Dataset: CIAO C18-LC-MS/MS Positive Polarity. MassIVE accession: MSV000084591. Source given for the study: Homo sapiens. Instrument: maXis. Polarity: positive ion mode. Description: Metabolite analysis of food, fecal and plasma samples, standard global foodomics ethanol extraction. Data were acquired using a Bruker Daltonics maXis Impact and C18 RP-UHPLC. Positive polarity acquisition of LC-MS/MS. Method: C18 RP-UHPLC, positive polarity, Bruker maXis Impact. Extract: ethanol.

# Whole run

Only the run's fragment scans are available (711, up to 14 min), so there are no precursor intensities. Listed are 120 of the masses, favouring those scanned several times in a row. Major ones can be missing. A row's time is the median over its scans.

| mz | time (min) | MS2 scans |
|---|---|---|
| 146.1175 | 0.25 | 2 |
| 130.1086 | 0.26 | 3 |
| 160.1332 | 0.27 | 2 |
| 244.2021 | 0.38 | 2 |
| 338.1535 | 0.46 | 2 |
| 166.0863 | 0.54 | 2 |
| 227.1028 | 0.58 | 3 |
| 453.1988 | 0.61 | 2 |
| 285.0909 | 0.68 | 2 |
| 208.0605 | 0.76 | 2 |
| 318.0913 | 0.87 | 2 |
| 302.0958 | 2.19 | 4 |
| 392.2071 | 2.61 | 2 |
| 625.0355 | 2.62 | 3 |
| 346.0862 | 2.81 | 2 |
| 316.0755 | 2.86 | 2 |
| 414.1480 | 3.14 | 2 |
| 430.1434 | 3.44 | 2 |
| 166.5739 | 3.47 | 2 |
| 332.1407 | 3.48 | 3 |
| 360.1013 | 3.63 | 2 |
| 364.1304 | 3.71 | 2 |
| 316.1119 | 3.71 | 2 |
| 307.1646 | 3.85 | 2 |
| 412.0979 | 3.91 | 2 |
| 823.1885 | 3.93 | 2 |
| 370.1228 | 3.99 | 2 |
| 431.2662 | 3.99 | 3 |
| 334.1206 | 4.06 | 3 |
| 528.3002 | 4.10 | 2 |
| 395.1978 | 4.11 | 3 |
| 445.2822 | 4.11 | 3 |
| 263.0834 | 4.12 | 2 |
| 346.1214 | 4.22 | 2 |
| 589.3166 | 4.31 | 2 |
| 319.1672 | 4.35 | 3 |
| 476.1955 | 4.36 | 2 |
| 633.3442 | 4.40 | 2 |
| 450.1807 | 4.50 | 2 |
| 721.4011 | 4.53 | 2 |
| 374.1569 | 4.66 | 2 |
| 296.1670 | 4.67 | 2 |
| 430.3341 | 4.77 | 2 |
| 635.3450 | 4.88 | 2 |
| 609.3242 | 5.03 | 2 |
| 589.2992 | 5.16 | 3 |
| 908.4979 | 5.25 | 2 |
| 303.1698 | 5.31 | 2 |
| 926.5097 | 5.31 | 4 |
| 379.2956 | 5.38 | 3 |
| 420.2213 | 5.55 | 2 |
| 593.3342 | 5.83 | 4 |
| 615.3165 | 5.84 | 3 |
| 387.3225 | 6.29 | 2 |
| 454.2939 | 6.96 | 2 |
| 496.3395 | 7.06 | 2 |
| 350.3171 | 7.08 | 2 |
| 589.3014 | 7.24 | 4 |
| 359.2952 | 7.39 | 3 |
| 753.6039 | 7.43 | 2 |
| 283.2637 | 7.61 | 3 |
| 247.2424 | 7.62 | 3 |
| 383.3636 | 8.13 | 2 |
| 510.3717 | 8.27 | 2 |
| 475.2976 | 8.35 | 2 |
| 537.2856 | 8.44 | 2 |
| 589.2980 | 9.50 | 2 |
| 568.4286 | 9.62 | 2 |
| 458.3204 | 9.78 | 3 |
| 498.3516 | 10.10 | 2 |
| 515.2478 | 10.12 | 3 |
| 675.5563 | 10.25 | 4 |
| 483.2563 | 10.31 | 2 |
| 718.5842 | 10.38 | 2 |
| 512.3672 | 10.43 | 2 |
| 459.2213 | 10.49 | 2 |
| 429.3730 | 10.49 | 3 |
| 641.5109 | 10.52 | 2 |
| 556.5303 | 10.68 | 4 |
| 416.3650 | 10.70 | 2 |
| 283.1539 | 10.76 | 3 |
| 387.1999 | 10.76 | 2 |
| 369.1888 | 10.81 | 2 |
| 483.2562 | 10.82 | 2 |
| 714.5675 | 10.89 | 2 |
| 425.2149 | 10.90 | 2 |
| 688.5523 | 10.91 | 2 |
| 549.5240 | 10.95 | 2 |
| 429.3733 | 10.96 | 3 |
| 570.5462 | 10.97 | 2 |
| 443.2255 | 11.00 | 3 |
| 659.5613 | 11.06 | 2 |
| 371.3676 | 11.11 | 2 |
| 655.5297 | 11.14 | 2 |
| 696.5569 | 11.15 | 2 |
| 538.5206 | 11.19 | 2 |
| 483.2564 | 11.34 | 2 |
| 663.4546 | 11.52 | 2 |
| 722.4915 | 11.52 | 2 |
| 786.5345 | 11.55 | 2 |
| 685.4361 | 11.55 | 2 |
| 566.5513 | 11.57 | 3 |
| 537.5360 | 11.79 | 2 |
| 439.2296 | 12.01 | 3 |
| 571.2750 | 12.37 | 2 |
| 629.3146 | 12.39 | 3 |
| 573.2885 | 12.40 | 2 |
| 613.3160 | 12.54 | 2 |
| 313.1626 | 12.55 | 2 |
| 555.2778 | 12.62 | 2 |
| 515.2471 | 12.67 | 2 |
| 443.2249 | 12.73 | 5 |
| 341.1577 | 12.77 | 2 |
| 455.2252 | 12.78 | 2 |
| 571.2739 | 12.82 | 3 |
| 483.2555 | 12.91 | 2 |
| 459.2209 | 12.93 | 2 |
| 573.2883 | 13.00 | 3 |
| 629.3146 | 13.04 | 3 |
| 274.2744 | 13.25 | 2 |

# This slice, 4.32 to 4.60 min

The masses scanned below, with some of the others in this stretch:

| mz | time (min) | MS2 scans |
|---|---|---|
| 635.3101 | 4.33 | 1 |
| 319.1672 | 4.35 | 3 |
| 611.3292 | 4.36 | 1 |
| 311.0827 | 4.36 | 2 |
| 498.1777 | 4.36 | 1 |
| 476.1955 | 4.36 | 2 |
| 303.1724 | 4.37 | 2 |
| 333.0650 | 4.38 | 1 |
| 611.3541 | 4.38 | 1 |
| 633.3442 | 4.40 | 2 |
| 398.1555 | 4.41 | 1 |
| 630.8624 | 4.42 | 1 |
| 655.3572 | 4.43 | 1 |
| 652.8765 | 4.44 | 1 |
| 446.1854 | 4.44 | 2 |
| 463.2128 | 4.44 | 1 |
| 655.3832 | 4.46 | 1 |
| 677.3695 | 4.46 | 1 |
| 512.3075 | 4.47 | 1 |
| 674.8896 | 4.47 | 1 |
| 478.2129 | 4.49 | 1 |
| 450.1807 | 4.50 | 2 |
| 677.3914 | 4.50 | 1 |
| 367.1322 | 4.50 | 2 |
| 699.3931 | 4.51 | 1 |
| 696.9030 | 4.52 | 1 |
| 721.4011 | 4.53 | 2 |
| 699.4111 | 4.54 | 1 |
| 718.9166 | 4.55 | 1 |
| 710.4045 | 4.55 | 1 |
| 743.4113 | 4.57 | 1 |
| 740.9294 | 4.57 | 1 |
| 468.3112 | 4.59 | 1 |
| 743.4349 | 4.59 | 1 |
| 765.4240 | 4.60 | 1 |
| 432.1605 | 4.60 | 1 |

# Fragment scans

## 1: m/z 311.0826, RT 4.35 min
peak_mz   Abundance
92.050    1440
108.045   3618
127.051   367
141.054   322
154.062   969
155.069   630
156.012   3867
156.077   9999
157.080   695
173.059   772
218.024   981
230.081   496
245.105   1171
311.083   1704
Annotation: Composition C12H15N4O4S+; not identified further. Likely class: Benzene and substituted derivatives.
Peak assignments:
- 92.050 C6H6N+
- 108.045 C6H6NO+
- 154.062 C6H8N3O2+
- 155.069 C8H11O3+
- 156.012 C6H6NO2S+
- 156.077 C6H10N3O2+
- 311.083 C12H15N4O4S+ precursor

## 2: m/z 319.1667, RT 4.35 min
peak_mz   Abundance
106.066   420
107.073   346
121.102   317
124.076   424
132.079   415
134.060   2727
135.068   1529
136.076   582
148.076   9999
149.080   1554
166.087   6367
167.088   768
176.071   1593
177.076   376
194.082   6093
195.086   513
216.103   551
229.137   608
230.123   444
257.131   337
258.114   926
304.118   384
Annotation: C17H23N2O4+; most likely C17H22N2O4 as [M+H]+. No structure assigned. A better scan would help confirm this.
Peak assignments:
- 124.076 C7H10NO+
- 134.060 C8H8NO+
- 135.068 C8H9NO+•
- 136.076 C8H10NO+
- 148.076 C9H10NO+
- 166.087 C9H12NO2+
- 176.071 C10H10NO2+

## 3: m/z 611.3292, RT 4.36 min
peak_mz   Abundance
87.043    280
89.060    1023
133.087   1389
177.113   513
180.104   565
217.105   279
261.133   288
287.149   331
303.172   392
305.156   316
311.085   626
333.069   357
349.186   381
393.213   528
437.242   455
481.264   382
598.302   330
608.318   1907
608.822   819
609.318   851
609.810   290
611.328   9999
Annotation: Fragments with one fitting formula: 87.043 C4H7O2+.

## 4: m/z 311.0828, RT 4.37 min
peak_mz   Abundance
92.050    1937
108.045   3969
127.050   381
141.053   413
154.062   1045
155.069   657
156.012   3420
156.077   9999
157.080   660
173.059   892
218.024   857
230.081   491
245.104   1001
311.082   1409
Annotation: Composition C12H15N4O4S+; not identified further. Likely class: Benzene and substituted derivatives.
Peak assignments:
- 92.050 C6H6N+
- 108.045 C6H6NO+
- 154.062 C6H8N3O2+
- 156.012 C6H6NO2S+
- 156.077 C6H10N3O2+
- 311.082 C12H15N4O4S+ precursor

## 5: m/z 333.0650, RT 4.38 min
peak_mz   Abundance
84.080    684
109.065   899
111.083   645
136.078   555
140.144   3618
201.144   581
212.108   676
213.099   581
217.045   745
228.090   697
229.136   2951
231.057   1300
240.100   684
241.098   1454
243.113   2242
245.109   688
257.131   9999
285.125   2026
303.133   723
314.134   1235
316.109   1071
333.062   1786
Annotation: Composition C12H14N4NaO4S+; not identified further. This ion alone may not settle the call. Some main peaks are unassigned, so the spectrum may be mixed.

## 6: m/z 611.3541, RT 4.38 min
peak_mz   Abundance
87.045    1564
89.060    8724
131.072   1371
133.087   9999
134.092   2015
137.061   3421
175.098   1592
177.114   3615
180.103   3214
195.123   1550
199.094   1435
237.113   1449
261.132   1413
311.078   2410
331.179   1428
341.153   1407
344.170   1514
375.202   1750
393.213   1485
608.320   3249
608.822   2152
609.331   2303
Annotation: Fragments with one fitting formula: 89.060 C4H9O2+.

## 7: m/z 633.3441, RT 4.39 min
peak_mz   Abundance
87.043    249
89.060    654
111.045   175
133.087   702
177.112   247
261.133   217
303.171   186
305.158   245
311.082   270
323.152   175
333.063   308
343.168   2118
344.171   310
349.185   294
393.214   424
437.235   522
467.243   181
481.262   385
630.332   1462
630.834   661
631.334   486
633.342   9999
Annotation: Fragments with one fitting formula: 89.060 C4H9O2+, 87.043 C4H7O2+.

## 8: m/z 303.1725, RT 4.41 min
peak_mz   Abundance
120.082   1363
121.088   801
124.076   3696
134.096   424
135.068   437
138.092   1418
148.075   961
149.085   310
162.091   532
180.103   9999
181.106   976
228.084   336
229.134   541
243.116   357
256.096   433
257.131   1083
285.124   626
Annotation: Ion formula probably C17H23N2O3+.
Peak assignments:
- 120.082 C8H10N+
- 124.076 C7H10NO+
- 134.096 C9H12N+
- 138.092 C8H12NO+
- 148.075 C9H10NO+
- 162.091 C10H12NO+
- 180.103 C10H14NO2+
- 229.134 C14H17N2O+

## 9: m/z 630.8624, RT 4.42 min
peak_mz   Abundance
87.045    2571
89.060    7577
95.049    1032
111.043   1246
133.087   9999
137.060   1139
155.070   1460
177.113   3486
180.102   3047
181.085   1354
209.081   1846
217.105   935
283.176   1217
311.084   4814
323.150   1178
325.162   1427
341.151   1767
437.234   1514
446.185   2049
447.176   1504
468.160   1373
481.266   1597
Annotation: Fragments with one fitting formula: 155.070 C8H11O3+, 89.060 C4H9O2+.

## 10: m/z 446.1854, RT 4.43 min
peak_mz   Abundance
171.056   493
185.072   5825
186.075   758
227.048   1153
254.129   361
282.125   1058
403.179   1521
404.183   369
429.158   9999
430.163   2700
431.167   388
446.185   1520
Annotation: Mass differences fit NH3 to 429.158, HNCO to 403.179.

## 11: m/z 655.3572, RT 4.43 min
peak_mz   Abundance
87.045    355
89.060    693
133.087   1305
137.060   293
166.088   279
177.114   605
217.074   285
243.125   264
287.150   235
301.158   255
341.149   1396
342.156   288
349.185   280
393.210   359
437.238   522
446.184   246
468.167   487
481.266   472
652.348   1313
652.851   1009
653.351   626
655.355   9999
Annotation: Fragments with one fitting formula: 89.060 C4H9O2+.

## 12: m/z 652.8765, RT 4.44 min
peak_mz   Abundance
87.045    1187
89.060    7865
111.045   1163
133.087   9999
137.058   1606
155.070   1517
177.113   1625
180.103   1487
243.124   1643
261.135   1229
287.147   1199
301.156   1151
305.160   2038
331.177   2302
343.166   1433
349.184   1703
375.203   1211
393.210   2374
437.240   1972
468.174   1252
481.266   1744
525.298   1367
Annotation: Fragments with one fitting formula: 155.070 C8H11O3+, 89.060 C4H9O2+.

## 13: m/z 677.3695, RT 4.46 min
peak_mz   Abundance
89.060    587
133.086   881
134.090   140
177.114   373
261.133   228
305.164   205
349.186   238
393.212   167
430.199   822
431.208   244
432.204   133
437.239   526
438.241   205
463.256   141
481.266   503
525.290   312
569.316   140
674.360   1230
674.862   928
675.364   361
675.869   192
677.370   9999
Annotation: Fragments with one fitting formula: 133.086 C6H13O3+, 89.060 C4H9O2+.

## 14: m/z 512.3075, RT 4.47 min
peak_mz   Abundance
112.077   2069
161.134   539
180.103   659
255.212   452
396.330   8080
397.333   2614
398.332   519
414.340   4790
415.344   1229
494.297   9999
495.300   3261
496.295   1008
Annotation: C27H46NO6S+; most likely C27H45NO6S as [M+H]+. No structure assigned.

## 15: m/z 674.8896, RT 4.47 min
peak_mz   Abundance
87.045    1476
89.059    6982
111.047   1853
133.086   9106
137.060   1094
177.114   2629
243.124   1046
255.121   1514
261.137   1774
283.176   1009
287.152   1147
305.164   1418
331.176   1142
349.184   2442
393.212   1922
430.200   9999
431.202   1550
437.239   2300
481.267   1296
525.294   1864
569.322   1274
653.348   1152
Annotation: Fragments with one fitting formula: 133.086 C6H13O3+, 89.059 C4H9O2+.

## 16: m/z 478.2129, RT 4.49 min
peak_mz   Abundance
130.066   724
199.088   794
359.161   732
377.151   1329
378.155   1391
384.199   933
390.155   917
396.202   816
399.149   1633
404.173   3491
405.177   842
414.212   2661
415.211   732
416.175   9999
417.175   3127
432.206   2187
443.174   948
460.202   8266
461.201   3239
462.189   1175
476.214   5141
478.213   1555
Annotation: Mass differences fit H2O to 460.202, CH2O2 to 432.206. Fragments with one fitting formula: 130.066 C9H8N+.

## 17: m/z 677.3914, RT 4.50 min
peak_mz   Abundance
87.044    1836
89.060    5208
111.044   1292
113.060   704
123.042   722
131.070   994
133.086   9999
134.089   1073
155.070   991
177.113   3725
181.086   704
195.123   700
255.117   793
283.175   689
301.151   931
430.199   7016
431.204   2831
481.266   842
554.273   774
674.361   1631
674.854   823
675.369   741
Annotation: Fragments with one fitting formula: 155.070 C8H11O3+, 133.086 C6H13O3+, 113.060 C6H9O2+, 111.044 C6H7O2+, 89.060 C4H9O2+, 87.044 C4H7O2+.

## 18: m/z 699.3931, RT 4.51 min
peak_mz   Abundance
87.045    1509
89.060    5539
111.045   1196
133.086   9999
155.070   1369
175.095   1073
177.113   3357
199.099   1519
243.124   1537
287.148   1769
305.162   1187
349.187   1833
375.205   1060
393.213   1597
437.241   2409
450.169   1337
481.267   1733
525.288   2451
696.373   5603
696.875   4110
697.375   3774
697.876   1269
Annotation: Fragments with one fitting formula: 155.070 C8H11O3+, 133.086 C6H13O3+, 89.060 C4H9O2+.

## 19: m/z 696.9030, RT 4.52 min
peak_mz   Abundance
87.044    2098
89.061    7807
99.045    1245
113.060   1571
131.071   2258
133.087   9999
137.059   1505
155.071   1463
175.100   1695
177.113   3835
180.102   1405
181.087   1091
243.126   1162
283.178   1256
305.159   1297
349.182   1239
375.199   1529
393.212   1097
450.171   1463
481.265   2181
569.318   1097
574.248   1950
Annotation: Fragments with one fitting formula: 113.060 C6H9O2+, 87.044 C4H7O2+.

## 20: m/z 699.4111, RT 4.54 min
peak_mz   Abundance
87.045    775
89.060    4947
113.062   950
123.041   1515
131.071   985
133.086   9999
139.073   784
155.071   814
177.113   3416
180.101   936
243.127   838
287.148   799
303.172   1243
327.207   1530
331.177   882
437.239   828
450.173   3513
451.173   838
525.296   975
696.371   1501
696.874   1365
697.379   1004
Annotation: Fragments with one fitting formula: 133.086 C6H13O3+, 131.071 C6H11O3+.

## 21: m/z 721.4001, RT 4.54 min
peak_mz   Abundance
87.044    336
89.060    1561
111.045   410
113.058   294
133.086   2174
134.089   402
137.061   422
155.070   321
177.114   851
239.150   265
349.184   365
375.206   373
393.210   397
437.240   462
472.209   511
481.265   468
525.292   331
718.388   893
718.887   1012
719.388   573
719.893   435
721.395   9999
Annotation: Fragments with one fitting formula: 133.086 C6H13O3+, 89.060 C4H9O2+, 87.044 C4H7O2+.

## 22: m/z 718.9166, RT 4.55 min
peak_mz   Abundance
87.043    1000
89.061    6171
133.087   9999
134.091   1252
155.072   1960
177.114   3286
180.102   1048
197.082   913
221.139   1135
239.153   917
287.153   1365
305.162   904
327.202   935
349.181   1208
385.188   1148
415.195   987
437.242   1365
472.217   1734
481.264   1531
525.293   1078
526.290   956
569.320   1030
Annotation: Fragments with one fitting formula: 133.087 C6H13O3+.

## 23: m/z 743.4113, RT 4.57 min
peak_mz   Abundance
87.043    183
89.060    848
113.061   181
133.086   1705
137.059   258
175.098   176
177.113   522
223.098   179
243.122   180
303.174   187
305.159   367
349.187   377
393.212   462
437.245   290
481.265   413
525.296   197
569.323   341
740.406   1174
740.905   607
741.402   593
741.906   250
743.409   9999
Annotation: Fragments with one fitting formula: 133.086 C6H13O3+, 89.060 C4H9O2+.

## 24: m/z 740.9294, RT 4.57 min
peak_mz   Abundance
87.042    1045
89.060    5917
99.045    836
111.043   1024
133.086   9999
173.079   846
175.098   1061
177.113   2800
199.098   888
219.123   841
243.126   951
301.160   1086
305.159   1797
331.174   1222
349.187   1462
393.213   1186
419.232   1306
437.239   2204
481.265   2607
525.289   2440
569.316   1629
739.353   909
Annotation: Fragments with one fitting formula: 133.086 C6H13O3+, 89.060 C4H9O2+.

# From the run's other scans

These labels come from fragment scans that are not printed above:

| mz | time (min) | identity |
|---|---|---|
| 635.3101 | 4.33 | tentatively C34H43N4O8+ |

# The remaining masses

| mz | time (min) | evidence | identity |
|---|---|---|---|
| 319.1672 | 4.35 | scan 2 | probably C17H22N2O4 [M+H]+ |
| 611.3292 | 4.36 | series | probably an ethoxylated polymer, in a series with steps of C2H4O |
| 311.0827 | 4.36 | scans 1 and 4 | C12H15N4O4S+ |
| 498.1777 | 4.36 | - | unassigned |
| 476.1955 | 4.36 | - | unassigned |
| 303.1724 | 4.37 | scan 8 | tentatively C17H23N2O3+ |
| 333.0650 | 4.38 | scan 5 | probably C12H14N4NaO4S+ (the spectrum may be mixed) |
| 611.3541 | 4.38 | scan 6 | unassigned |
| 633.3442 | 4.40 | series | probably an ethoxylated polymer, in a series with steps of C2H4O |
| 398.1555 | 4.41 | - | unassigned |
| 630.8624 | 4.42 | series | probably an ethoxylated polymer, in a series with steps of C2H4O |
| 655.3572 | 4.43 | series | probably an ethoxylated polymer, in a series with steps of C2H4O |
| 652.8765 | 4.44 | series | probably an ethoxylated polymer, in a series with steps of C2H4O |
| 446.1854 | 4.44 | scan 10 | unassigned |
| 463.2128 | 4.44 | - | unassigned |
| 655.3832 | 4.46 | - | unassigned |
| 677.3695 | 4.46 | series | probably an ethoxylated polymer, in a series with steps of C2H4O |
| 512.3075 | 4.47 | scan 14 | probably C27H45NO6S [M+H]+ |
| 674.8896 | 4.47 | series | probably an ethoxylated polymer, in a series with steps of C2H4O |
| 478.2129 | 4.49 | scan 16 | unassigned |
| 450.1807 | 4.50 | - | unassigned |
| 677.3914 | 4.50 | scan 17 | unassigned |
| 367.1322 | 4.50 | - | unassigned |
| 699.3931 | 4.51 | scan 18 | unassigned |
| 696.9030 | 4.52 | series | probably an ethoxylated polymer, in a series with steps of C2H4O |
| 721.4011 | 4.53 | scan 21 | unassigned |
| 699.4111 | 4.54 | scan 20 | unassigned |
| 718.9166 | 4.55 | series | probably an ethoxylated polymer, in a series with steps of C2H4O |
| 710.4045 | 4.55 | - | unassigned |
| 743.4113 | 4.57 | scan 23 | unassigned |
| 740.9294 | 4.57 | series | probably an ethoxylated polymer, in a series with steps of C2H4O |
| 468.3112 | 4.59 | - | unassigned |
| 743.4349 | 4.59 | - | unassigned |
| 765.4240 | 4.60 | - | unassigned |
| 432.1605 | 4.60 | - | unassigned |